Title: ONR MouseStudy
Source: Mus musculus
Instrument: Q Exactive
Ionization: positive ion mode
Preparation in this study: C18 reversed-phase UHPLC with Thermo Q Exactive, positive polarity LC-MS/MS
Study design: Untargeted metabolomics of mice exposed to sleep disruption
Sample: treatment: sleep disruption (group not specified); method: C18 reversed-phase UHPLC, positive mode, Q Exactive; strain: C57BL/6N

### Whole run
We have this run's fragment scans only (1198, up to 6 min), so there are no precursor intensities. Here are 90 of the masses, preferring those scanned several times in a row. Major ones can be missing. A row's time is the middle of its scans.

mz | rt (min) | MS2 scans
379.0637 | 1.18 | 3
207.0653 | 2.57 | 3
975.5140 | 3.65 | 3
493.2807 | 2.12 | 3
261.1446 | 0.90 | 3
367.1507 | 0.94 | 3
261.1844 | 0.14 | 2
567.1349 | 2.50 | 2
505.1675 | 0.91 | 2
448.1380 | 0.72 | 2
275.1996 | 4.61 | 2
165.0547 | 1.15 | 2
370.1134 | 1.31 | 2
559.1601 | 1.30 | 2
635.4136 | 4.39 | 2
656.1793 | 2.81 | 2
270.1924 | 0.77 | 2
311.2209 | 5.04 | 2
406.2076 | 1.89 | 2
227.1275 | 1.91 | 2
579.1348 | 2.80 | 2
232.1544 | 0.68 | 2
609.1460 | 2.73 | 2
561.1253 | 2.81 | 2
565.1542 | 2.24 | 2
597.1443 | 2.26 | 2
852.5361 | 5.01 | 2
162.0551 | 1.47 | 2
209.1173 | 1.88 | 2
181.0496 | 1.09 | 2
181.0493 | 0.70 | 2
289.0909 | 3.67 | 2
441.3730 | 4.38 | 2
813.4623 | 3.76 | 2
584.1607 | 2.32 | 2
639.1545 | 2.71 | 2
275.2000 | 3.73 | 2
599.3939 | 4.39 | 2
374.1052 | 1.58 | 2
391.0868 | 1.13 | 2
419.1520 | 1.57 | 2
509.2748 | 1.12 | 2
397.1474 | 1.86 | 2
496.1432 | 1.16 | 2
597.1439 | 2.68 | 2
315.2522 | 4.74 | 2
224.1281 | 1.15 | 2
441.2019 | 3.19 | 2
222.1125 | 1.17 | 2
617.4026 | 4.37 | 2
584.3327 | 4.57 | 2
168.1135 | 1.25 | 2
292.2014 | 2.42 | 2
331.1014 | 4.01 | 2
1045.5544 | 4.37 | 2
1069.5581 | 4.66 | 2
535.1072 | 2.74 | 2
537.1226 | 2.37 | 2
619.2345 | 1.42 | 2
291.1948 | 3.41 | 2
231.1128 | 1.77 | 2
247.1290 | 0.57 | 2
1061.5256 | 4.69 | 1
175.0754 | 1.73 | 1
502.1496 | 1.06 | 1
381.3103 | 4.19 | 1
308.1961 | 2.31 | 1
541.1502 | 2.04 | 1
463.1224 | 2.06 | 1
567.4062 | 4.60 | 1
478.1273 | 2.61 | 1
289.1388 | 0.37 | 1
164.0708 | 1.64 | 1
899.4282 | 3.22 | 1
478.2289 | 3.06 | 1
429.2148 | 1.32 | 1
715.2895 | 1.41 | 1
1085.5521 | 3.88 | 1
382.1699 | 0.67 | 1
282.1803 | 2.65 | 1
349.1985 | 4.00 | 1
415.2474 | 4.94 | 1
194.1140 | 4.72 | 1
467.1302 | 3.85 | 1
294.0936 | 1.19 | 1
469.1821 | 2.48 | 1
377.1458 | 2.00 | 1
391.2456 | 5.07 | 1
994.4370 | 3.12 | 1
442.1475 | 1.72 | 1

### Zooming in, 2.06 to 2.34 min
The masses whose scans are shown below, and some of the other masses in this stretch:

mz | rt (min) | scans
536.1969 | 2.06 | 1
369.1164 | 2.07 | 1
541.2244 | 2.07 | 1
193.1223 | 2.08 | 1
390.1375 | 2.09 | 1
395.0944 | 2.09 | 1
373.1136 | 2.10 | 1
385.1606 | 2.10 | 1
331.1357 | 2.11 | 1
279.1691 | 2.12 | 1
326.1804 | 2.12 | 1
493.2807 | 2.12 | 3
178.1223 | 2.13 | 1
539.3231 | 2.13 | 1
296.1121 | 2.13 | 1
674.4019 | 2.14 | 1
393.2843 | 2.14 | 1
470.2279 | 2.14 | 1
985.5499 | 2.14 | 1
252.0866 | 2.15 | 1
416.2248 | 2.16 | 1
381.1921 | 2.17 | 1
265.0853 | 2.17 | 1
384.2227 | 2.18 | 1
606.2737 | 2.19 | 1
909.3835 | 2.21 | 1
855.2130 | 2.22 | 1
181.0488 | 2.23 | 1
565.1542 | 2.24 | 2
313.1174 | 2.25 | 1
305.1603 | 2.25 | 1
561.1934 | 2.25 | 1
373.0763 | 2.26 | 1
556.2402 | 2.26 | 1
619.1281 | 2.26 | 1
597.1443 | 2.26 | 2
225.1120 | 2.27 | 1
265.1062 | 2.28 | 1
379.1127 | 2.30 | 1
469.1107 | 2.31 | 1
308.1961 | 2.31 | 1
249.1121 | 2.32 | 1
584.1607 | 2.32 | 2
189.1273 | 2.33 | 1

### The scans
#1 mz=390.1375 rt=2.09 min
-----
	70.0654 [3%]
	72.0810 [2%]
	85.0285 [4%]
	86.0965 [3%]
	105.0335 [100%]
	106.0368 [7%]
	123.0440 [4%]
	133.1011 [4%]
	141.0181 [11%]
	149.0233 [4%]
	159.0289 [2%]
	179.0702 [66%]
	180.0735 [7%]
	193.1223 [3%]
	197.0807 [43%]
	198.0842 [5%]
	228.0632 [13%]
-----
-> Ion C16H24NO10+, likely [M+NH4]+ of C16H20O10; structure open. Likely class: Organooxygen compounds.
Assigned peaks: 228.0632 = C10H12O6+• | 197.0807 = C10H13O4+ | 179.0702 = C10H11O3+ | 149.0233 = C8H5O3+ | 141.0181 = C6H5O4+ | 123.0440 = C7H7O2+ | 105.0335 = C7H5O+ | 85.0285 = C4H5O2+

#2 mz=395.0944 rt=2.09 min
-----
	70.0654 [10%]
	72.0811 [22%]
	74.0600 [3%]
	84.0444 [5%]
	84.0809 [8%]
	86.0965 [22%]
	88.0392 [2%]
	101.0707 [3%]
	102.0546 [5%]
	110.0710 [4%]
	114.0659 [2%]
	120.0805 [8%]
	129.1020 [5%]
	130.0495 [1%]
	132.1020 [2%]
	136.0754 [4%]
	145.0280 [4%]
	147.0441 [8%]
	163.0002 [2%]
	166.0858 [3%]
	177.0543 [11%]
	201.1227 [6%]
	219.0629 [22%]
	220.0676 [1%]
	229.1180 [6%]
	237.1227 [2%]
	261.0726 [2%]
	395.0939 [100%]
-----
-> Appears at about the same time as scan 1, and together they fit one molecule, C16H20O10, as [M+NH4]+ there and [M+Na]+ here. Going by this scan only: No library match. Tentative formulas, best first: C14H15N6O8+, score 0.11. Losses from the precursor: C6H8O6 to 219.0629. Fragments with one fitting formula: 132.1020 C6H14NO2+, 130.0495 C5H8NO3+, 120.0805 C8H10N+, 114.0659 C4H8N3O+, 110.0710 C5H8N3+, 102.0546 C4H8NO2+, 101.0707 C4H9N2O+, 88.0392 C3H6NO2+, 86.0965 C5H12N+, 84.0809 C5H10N+, 84.0444 C4H6NO+, 74.0600 C3H8NO+, 72.0811 C4H10N+, 70.0654 C4H8N+. Commonly read as 120.0805 (phenylalanine immonium), 110.0710 (histidine immonium), 84.0809 (lysine or pipecolate immonium), though other structures fit.

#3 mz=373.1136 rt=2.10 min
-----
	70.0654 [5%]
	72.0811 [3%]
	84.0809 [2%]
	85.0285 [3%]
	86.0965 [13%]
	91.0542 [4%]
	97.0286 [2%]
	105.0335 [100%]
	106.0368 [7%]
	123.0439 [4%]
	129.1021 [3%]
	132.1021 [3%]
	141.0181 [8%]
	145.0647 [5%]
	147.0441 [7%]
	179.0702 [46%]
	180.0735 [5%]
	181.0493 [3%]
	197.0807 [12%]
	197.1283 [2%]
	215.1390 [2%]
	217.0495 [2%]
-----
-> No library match. Tentative formulas, best first: C17H17N4O6+, score 0.50. Losses from the precursor: C6H8O6 to 197.0807. Fragments with one fitting formula: 86.0965 C5H12N+, 70.0654 C4H8N+.

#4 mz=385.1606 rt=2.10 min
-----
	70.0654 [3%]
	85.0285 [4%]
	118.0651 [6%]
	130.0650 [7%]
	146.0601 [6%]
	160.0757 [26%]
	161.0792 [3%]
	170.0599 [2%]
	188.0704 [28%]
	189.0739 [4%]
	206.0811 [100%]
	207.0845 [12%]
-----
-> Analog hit: Cnidioside A | O=C(O)CCc1cc2ccoc2cc1OC1OC(CO)C(O)C(O)C1O | [M+NH4]+ | delta -0.9840 | +HN -O. (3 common, 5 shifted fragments) Likely C17H21NO8, observed as [M+NH4]+. The link is tentative.
Assigned peaks: 206.0811 = C11H12NO3+ | 188.0704 = C11H10NO2+ | 160.0757 = C10H10NO+ | 146.0601 = C9H8NO+ | 118.0651 = C8H8N+ | 85.0285 = C4H5O2+

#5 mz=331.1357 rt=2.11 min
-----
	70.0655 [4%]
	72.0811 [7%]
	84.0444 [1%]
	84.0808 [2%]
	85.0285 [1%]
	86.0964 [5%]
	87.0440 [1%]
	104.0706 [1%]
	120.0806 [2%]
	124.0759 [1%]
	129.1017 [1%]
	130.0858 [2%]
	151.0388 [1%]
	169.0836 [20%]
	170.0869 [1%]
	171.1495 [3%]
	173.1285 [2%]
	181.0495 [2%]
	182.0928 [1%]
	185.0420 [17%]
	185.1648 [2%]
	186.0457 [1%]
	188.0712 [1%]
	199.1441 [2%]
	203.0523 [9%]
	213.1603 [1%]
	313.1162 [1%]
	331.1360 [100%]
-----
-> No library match. No formula scored well. Losses from the precursor: C6H10O5 to 169.0836. Fragments with one fitting formula: 173.1285 C8H17N2O2+, 120.0806 C8H10N+, 104.0706 C4H10NO2+, 86.0964 C5H12N+, 85.0285 C4H5O2+, 84.0808 C5H10N+, 72.0811 C4H10N+, 70.0655 C4H8N+. Commonly read as 86.0964 (leucine or isoleucine immonium), 70.0655 (proline immonium), though other structures fit.

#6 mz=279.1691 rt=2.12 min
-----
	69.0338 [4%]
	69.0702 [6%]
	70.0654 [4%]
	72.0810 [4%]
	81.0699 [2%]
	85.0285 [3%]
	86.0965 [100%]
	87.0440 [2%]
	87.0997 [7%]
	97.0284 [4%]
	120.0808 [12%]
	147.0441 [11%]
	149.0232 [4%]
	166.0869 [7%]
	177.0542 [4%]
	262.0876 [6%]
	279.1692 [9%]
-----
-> Ion C15H23N2O3+, likely [M+H]+ of C15H22N2O3; structure open. Likely class: Carboxylic acids and derivatives.
Assigned peaks: 279.1692 = precursor | 166.0869 = C9H12NO2+ | 147.0441 = C9H7O2+ | 120.0808 = C8H10N+ | 97.0284 = C5H5O2+ | 86.0965 = C5H12N+ | 72.0810 = C4H10N+ | 70.0654 = C4H8N+ | 69.0702 = C5H9+ | 69.0338 = C4H5O+
Ranked candidates for C15H22N2O3 [M+H]+: H-Ile-Phe, CCC(C)C(N)C(=O)NC(Cc1ccccc1)C(=O)O (0.21) | H-Leu-Phe-OH, CC(C)CC(N)C(=O)NC(Cc1ccccc1)C(=O)O (0.08) | something else (0.71)

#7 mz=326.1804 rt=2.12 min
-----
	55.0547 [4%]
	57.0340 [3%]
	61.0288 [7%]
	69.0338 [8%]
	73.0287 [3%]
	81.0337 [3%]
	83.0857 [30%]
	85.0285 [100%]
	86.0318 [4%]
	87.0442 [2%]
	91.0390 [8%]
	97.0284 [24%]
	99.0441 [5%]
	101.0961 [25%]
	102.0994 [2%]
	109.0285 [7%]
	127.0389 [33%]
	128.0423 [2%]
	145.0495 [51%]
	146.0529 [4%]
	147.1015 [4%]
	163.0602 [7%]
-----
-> Ion C13H28NO8+, likely [M+NH4]+ of C13H24O8; structure open. Likely class: Fatty Acyls.
Assigned peaks: 163.0602 = C6H11O5+ | 147.1015 = C7H15O3+ | 145.0495 = C6H9O4+ | 109.0285 = C6H5O2+ | 101.0961 = C6H13O+ | 99.0441 = C5H7O2+ | 97.0284 = C5H5O2+ | 91.0390 = C3H7O3+ | 85.0285 = C4H5O2+ | 83.0857 = C6H11+ | 69.0338 = C4H5O+ | 61.0288 = C2H5O2+ | 55.0547 = C4H7+

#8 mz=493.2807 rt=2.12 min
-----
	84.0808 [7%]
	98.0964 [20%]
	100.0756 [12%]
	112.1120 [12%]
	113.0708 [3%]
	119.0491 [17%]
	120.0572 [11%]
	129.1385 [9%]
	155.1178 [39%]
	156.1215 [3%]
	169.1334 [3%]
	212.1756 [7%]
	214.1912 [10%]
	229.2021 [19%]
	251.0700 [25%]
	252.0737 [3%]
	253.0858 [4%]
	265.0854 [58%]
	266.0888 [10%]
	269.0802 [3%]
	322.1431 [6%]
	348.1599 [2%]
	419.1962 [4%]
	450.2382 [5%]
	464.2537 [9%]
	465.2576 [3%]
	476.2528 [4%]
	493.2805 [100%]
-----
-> [M+H]+ of C28H36N4O4; a weak lead is O=C1C2c3cc(ccc3OC2c2ccc(O)cc2)C2CC(O)=NCCCN1CCCCNCCCN2 or something close to it. Likely class: 2-arylbenzofuran flavonoids.
Assigned peaks: 493.2805 = precursor | 476.2528 = C28H34N3O4+ loss of NH3 | 464.2537 = C27H34N3O4+ loss of CH3N | 450.2382 = C26H32N3O4+ loss of C2H5N | 419.1962 = C25H27N2O4+ loss of C3H10N2 | 348.1599 = C22H22NO3+ | 322.1431 = C20H20NO3+ | 269.0802 = C16H13O4+ | 265.0854 = C17H13O3+ | 253.0858 = C16H13O3+ | 251.0700 = C16H11O3+ | 229.2021 = C11H25N4O+ | 214.1912 = C11H24N3O+ | 212.1756 = C11H22N3O+ | 169.1334 = C9H17N2O+ | 155.1178 = C8H15N2O+ | 129.1385 = C7H17N2+ | 120.0572 = C8H8O+• | 119.0491 = C8H7O+ | 113.0708 = C5H9N2O+ | 112.1120 = C7H14N+ | 100.0756 = C5H10NO+ | 98.0964 = C6H12N+ | 84.0808 = C5H10N+
Ranked candidates for C28H36N4O4 [M+H]+: O=C1C2c3cc(ccc3OC2c2ccc(O)cc2)C2CC(O)=NCCCN1CCCCNCCCN2 (0.35) | O=C1CC2NCCCNCCCCN(CCCN1)C(=O)C=Cc1ccc(O)c(c1)Oc1ccc2cc1 (0.12) | O=C1CC2NCCCNCCCCN(CCCN1)C(=O)C1c3c(cccc32)OC1c1ccc(O)cc1 (0.11) | O=C1CC2NCCCCNCCCN(CCCN1)C(=O)C1c3cc2ccc3OC1c1ccc(O)cc1 (0.06) | something else (0.36)

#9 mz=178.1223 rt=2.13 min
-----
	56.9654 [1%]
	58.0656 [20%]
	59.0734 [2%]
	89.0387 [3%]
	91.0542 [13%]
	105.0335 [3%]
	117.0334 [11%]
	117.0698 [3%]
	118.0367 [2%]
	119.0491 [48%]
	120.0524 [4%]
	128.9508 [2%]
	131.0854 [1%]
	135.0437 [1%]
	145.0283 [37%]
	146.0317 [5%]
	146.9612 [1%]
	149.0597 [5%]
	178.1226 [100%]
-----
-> Ion C11H16NO+, likely [M]+ of C11H16NO; structure open. A better scan would help confirm this.
Assigned peaks: 178.1226 = precursor | 119.0491 = C8H7O+ loss of C3H9N | 117.0698 = C9H9+ loss of C2H7NO | 105.0335 = C7H5O+ loss of C4H11N | 91.0542 = C7H7+ loss of C4H9NO | 89.0387 = C7H5+ loss of C4H11NO | 58.0656 = C3H8N+
Ranked candidates for C11H16NO [M]+: (3-formylphenyl)methyl-trimethylazanium, C[N+](C)(C)Cc1cccc(C=O)c1 (0.23) | trimethyl(phenacyl)azanium, C[N+](C)(C)CC(=O)c1ccccc1 (0.13) | (2-formylphenyl)methyl-trimethylazanium, C[N+](C)(C)Cc1ccccc1C=O (0.08) | (4-formylphenyl)methyl-trimethylazanium, C[N+](C)(C)Cc1ccc(C=O)cc1 (0.03) | something else (0.53)

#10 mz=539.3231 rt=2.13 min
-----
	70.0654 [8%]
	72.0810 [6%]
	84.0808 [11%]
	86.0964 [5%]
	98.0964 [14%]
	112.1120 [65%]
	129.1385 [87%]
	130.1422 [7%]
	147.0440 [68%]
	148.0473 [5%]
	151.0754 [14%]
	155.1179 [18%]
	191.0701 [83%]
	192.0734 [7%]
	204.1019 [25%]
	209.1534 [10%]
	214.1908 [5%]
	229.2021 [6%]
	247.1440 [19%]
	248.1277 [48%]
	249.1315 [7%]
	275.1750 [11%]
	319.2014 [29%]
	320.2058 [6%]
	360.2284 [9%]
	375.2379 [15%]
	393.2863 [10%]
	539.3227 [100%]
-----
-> Ion C30H43N4O5+, likely [M+H]+ of C30H42N4O5; structure open.
Assigned peaks: 539.3227 = precursor | 393.2863 = C21H37N4O3+ | 375.2379 = C20H31N4O3+ | 360.2284 = C20H30N3O3+ | 319.2014 = C18H27N2O3+ | 275.1750 = C16H23N2O2+ | 248.1277 = C14H18NO3+ | 247.1440 = C14H19N2O2+ | 229.2021 = C11H25N4O+ | 214.1908 = C11H24N3O+ | 209.1534 = C13H21O2+ | 204.1019 = C12H14NO2+ | 191.0701 = C11H11O3+ | 155.1179 = C8H15N2O+ | 151.0754 = C9H11O2+ | 147.0440 = C9H7O2+ | 129.1385 = C7H17N2+ | 112.1120 = C7H14N+ | 98.0964 = C6H12N+ | 86.0964 = C5H12N+ | 84.0808 = C5H10N+ | 72.0810 = C4H10N+ | 70.0654 = C4H8N+
Ranked candidates for C30H42N4O5 [M+H]+: COc1ccc(C=CC(=O)N2CCCCNCCCNC(c3ccc(O)cc3)CC(=O)NCCC2)cc1OC (in silico) (0.13) | something else (0.87)

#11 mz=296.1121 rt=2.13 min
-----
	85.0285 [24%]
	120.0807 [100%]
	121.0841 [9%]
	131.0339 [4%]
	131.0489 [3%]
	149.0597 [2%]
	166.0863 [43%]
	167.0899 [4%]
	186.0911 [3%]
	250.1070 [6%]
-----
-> Ion C14H18NO6+, likely [M+H]+ of C14H17NO6; structure open. Likely class: Carboxylic acids and derivatives.
Assigned peaks: 250.1070 = C13H16NO4+ loss of CH2O2 | 166.0863 = C9H12NO2+ | 131.0339 = C5H7O4+ | 120.0807 = C8H10N+ | 85.0285 = C4H5O2+
Ranked candidates for C14H17NO6 [M+H]+: O=C(CCC(O)C(=O)O)NC(Cc1ccccc1)C(=O)O (in silico) (0.20) | 2-[[(1R)-1-carboxy-2-phenylethyl]amino]pentanedioic acid, O=C(O)CCC(NC(Cc1ccccc1)C(=O)O)C(=O)O (0.03) | something else (0.77)

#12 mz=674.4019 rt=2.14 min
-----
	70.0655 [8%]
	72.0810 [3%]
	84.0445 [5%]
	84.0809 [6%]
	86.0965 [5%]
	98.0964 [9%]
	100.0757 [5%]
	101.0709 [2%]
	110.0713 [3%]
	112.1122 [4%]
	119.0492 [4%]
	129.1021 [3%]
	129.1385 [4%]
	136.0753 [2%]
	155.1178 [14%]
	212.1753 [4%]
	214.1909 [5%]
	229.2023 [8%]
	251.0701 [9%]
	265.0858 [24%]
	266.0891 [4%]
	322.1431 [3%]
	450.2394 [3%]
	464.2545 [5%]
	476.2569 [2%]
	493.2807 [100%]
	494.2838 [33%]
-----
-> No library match. No formula scored well. Fragments with one fitting formula: 155.1178 C8H15N2O+, 98.0964 C6H12N+, 86.0965 C5H12N+, 84.0809 C5H10N+, 70.0655 C4H8N+.

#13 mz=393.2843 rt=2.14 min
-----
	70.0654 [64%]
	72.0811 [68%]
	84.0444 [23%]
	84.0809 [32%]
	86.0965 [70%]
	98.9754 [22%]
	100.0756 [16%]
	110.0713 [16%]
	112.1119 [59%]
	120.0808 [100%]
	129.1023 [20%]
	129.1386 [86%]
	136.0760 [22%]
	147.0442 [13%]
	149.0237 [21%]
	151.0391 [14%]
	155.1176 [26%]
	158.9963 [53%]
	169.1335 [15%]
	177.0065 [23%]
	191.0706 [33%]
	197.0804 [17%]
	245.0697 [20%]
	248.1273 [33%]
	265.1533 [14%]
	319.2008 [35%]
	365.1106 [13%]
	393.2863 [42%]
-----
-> Ion C21H37N4O3+, likely [M+H]+ of C21H36N4O3; structure open. A better scan would help confirm this.
Assigned peaks: 393.2863 = precursor | 319.2008 = C18H27N2O3+ loss of C3H10N2 | 265.1533 = C14H21N2O3+ | 248.1273 = C14H18NO3+ | 197.0804 = C8H11N3O3+• | 191.0706 = C11H11O3+ | 169.1335 = C9H17N2O+ | 155.1176 = C8H15N2O+ | 151.0391 = C8H7O3+ | 149.0237 = C8H5O3+ | 147.0442 = C9H7O2+ | 136.0760 = C8H10NO+ | 129.1386 = C7H17N2+ | 129.1023 = C6H13N2O+ | 120.0808 = C8H10N+ | 112.1119 = C7H14N+ | 110.0713 = C5H8N3+ | 100.0756 = C5H10NO+ | 86.0965 = C5H12N+ | 84.0809 = C5H10N+ | 84.0444 = C4H6NO+ | 72.0811 = C4H10N+ | 70.0654 = C4H8N+
Ranked candidates for C21H36N4O3 [M+H]+: COc1ccc(C=CC(=O)NCCCNCCCCNCCCN)cc1OC (in silico) (0.12) | something else (0.88)

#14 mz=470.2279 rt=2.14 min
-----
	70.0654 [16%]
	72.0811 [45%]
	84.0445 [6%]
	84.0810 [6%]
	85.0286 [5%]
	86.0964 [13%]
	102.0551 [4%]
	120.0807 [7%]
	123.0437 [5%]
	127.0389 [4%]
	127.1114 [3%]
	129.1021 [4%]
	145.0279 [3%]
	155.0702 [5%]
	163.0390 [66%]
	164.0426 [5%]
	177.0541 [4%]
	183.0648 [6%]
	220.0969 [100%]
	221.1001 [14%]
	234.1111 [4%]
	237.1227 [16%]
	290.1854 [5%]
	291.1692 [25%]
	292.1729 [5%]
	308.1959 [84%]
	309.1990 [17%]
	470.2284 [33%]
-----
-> [M+H]+ of C25H31N3O6; a weak lead is NCCCCN(CCCNC(=O)C=Cc1ccc(O)c(O)c1)C(=O)C=Cc1ccc(O)c(O)c1 or something close to it.
Assigned peaks: 470.2284 = precursor | 308.1959 = C16H26N3O3+ | 291.1692 = C16H23N2O3+ | 290.1854 = C16H24N3O2+ | 237.1227 = C12H17N2O3+ | 220.0969 = C12H14NO3+ | 183.0648 = C9H11O4+ | 177.0541 = C10H9O3+ | 163.0390 = C9H7O3+ | 155.0702 = C8H11O3+ | 129.1021 = C6H13N2O+ | 123.0437 = C7H7O2+ | 120.0807 = C8H10N+ | 102.0551 = C4H8NO2+ | 86.0964 = C5H12N+ | 85.0286 = C4H5O2+ | 84.0810 = C5H10N+ | 84.0445 = C4H6NO+ | 72.0811 = C4H10N+ | 70.0654 = C4H8N+
Ranked candidates for C25H31N3O6 [M+H]+: NCCCCN(CCCNC(=O)C=Cc1ccc(O)c(O)c1)C(=O)C=Cc1ccc(O)c(O)c1 (0.11) | NCCCCNCCCN(C(=O)C=Cc1ccc(O)c(O)c1)C(=O)C=Cc1ccc(O)c(O)c1 (0.04) | NCCCN(CCCCNC(=O)C=Cc1ccc(O)c(O)c1)C(=O)C=Cc1ccc(O)c(O)c1 (0.03) | something else (0.82)

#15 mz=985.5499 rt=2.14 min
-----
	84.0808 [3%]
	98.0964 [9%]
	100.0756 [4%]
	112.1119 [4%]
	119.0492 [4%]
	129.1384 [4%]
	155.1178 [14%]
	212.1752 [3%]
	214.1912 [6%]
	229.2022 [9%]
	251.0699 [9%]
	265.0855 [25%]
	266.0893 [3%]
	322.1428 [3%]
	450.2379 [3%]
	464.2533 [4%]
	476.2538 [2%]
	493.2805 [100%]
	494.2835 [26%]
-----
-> Best ion formula, uncertain: C56H73N8O8+.
Assigned peaks: 251.0699 = C16H11O3+ | 229.2022 = C11H25N4O+ | 214.1912 = C11H24N3O+ | 155.1178 = C8H15N2O+ | 100.0756 = C5H10NO+ | 98.0964 = C6H12N+

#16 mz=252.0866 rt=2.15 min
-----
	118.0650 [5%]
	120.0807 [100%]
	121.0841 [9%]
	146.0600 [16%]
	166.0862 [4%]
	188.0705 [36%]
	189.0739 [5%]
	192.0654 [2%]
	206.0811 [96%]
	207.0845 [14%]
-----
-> Likely n-carboxyacetyl-d-phenylalanine, O=C(O)CC(=O)NC(Cc1ccccc1)C(=O)O (C12H13NO5, [M+H]+). Likely class: Carboxylic acids and derivatives.
Assigned peaks: 206.0811 = C11H12NO3+ loss of CH2O2 | 188.0705 = C11H10NO2+ loss of CH2O2 + H2O | 146.0600 = C9H8NO+ | 120.0807 = C8H10N+ phenylalanine immonium | 118.0650 = C8H8N+
Ranked candidates for C12H13NO5 [M+H]+: n-carboxyacetyl-d-phenylalanine, O=C(O)CC(=O)NC(Cc1ccccc1)C(=O)O (0.75) | something else (0.25)

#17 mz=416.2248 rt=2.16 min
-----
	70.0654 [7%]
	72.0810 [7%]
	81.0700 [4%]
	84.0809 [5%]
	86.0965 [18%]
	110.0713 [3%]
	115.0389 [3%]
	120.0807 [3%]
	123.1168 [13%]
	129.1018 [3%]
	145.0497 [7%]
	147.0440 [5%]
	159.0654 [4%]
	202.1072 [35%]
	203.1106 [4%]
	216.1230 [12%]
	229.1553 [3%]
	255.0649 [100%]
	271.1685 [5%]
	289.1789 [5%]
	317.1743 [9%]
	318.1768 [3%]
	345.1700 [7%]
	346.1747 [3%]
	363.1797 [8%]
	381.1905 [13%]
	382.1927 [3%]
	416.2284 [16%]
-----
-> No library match. No formula scored well. Fragments with one fitting formula: 123.1168 C9H15+, 86.0965 C5H12N+, 84.0809 C5H10N+, 72.0810 C4H10N+, 70.0654 C4H8N+. Commonly read as 86.0965 (leucine or isoleucine immonium), though other structures fit.

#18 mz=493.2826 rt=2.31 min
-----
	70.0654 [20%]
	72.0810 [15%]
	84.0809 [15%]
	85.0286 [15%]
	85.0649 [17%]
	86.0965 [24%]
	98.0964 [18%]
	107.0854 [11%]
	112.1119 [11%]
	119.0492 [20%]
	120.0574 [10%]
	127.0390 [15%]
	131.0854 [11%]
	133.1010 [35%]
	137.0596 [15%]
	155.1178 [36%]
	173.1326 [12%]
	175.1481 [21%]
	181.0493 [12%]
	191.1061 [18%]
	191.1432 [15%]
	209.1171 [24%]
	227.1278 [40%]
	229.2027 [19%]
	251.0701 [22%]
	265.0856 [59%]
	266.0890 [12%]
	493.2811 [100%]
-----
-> Ion C28H37N4O4+, likely [M+H]+ of C28H36N4O4; structure open. A better scan would help confirm this.
Assigned peaks: 493.2811 = precursor | 265.0856 = C17H13O3+ | 251.0701 = C16H11O3+ | 229.2027 = C11H25N4O+ | 227.1278 = C12H19O4+ | 209.1171 = C12H17O3+ | 191.1432 = C13H19O+ | 191.1061 = C12H15O2+ | 181.0493 = C9H9O4+ | 175.1481 = C13H19+ | 173.1326 = C13H17+ | 155.1178 = C8H15N2O+ | 137.0596 = C8H9O2+ | 133.1010 = C10H13+ | 131.0854 = C10H11+ | 120.0574 = C8H8O+• | 119.0492 = C8H7O+ | 112.1119 = C7H14N+ | 107.0854 = C8H11+ | 98.0964 = C6H12N+ | 86.0965 = C5H12N+ | 85.0649 = C5H9O+ | 85.0286 = C4H5O2+ | 84.0809 = C5H10N+ | 72.0810 = C4H10N+ | 70.0654 = C4H8N+
Ranked candidates for C28H36N4O4 [M+H]+: O=C1C2c3cc(ccc3OC2c2ccc(O)cc2)C2CC(O)=NCCCN1CCCCNCCCN2 (0.27) | O=C1CC2NCCCCNCCCN(CCCN1)C(=O)C1c3cc2ccc3OC1c1ccc(O)cc1 (0.06) | O=C1CC2NCCCNCCCCN(CCCN1)C(=O)C=Cc1ccc(O)c(c1)Oc1ccc2cc1 (0.06) | O=C1CC2NCCCNCCCCN(CCCN1)C(=O)C1c3c(cccc32)OC1c1ccc(O)cc1 (0.05) | something else (0.56)

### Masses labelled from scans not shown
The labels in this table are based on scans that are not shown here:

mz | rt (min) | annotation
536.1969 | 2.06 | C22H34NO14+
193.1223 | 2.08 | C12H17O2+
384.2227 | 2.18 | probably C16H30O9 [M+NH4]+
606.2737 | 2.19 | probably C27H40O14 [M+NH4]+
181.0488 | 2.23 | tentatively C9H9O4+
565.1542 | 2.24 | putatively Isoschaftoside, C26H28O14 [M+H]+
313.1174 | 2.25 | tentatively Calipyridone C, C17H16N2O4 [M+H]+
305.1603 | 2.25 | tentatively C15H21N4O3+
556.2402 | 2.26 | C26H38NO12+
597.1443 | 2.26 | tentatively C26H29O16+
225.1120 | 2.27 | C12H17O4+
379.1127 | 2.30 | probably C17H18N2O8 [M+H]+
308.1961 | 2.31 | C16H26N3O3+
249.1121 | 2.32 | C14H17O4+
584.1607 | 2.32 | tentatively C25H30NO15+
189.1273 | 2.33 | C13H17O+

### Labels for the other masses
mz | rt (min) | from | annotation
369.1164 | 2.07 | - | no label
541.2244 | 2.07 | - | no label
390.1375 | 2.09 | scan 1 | probably C16H20O10 [M+NH4]+
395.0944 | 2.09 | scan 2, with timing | probably [M+Na]+ of the molecule that gives 390.1375 (C16H20O10)
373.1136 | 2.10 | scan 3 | no label
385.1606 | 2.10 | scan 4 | probably C17H21NO8 [M+NH4]+
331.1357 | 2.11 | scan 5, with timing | probably [M+Na]+ of the molecule that gives 326.1804 (C13H24O8)
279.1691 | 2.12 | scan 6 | probably C15H22N2O3 [M+H]+
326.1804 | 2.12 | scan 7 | probably C13H24O8 [M+NH4]+
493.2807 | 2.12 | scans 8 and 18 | tentatively O=C1C2c3cc(ccc3OC2c2ccc(O)cc2)C2CC(O)=NCCCN1CCCCNCCCN2 or an isomer, C28H36N4O4 [M+H]+
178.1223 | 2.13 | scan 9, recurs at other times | probably C11H16NO [M]+ (perhaps background, or a peak's tail)
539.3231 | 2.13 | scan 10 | probably C30H42N4O5 [M+H]+
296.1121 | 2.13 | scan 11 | probably C14H17NO6 [M+H]+
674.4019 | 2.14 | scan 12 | no label
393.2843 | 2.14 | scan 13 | probably C21H36N4O3 [M+H]+
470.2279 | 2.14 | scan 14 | tentatively NCCCCN(CCCNC(=O)C=Cc1ccc(O)c(O)c1)C(=O)C=Cc1ccc(O)c(O)c1 or an isomer, C25H31N3O6 [M+H]+
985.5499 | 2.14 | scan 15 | tentatively C56H73N8O8+
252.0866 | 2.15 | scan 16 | likely n-carboxyacetyl-d-phenylalanine, C12H13NO5 [M+H]+
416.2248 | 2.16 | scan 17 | no label
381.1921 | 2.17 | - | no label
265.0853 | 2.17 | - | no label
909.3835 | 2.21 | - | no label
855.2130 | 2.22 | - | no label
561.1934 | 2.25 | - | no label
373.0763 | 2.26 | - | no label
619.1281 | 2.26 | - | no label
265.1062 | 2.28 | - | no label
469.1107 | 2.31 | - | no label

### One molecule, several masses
- At 2.09 min, 2 masses probably come from one molecule, C16H20O10: 390.1375 [M+NH4]+ and 395.0944 [M+Na]+.
- At 2.12 min, 2 masses probably come from one molecule, C13H24O8: 326.1804 [M+NH4]+ and 331.1357 [M+Na]+.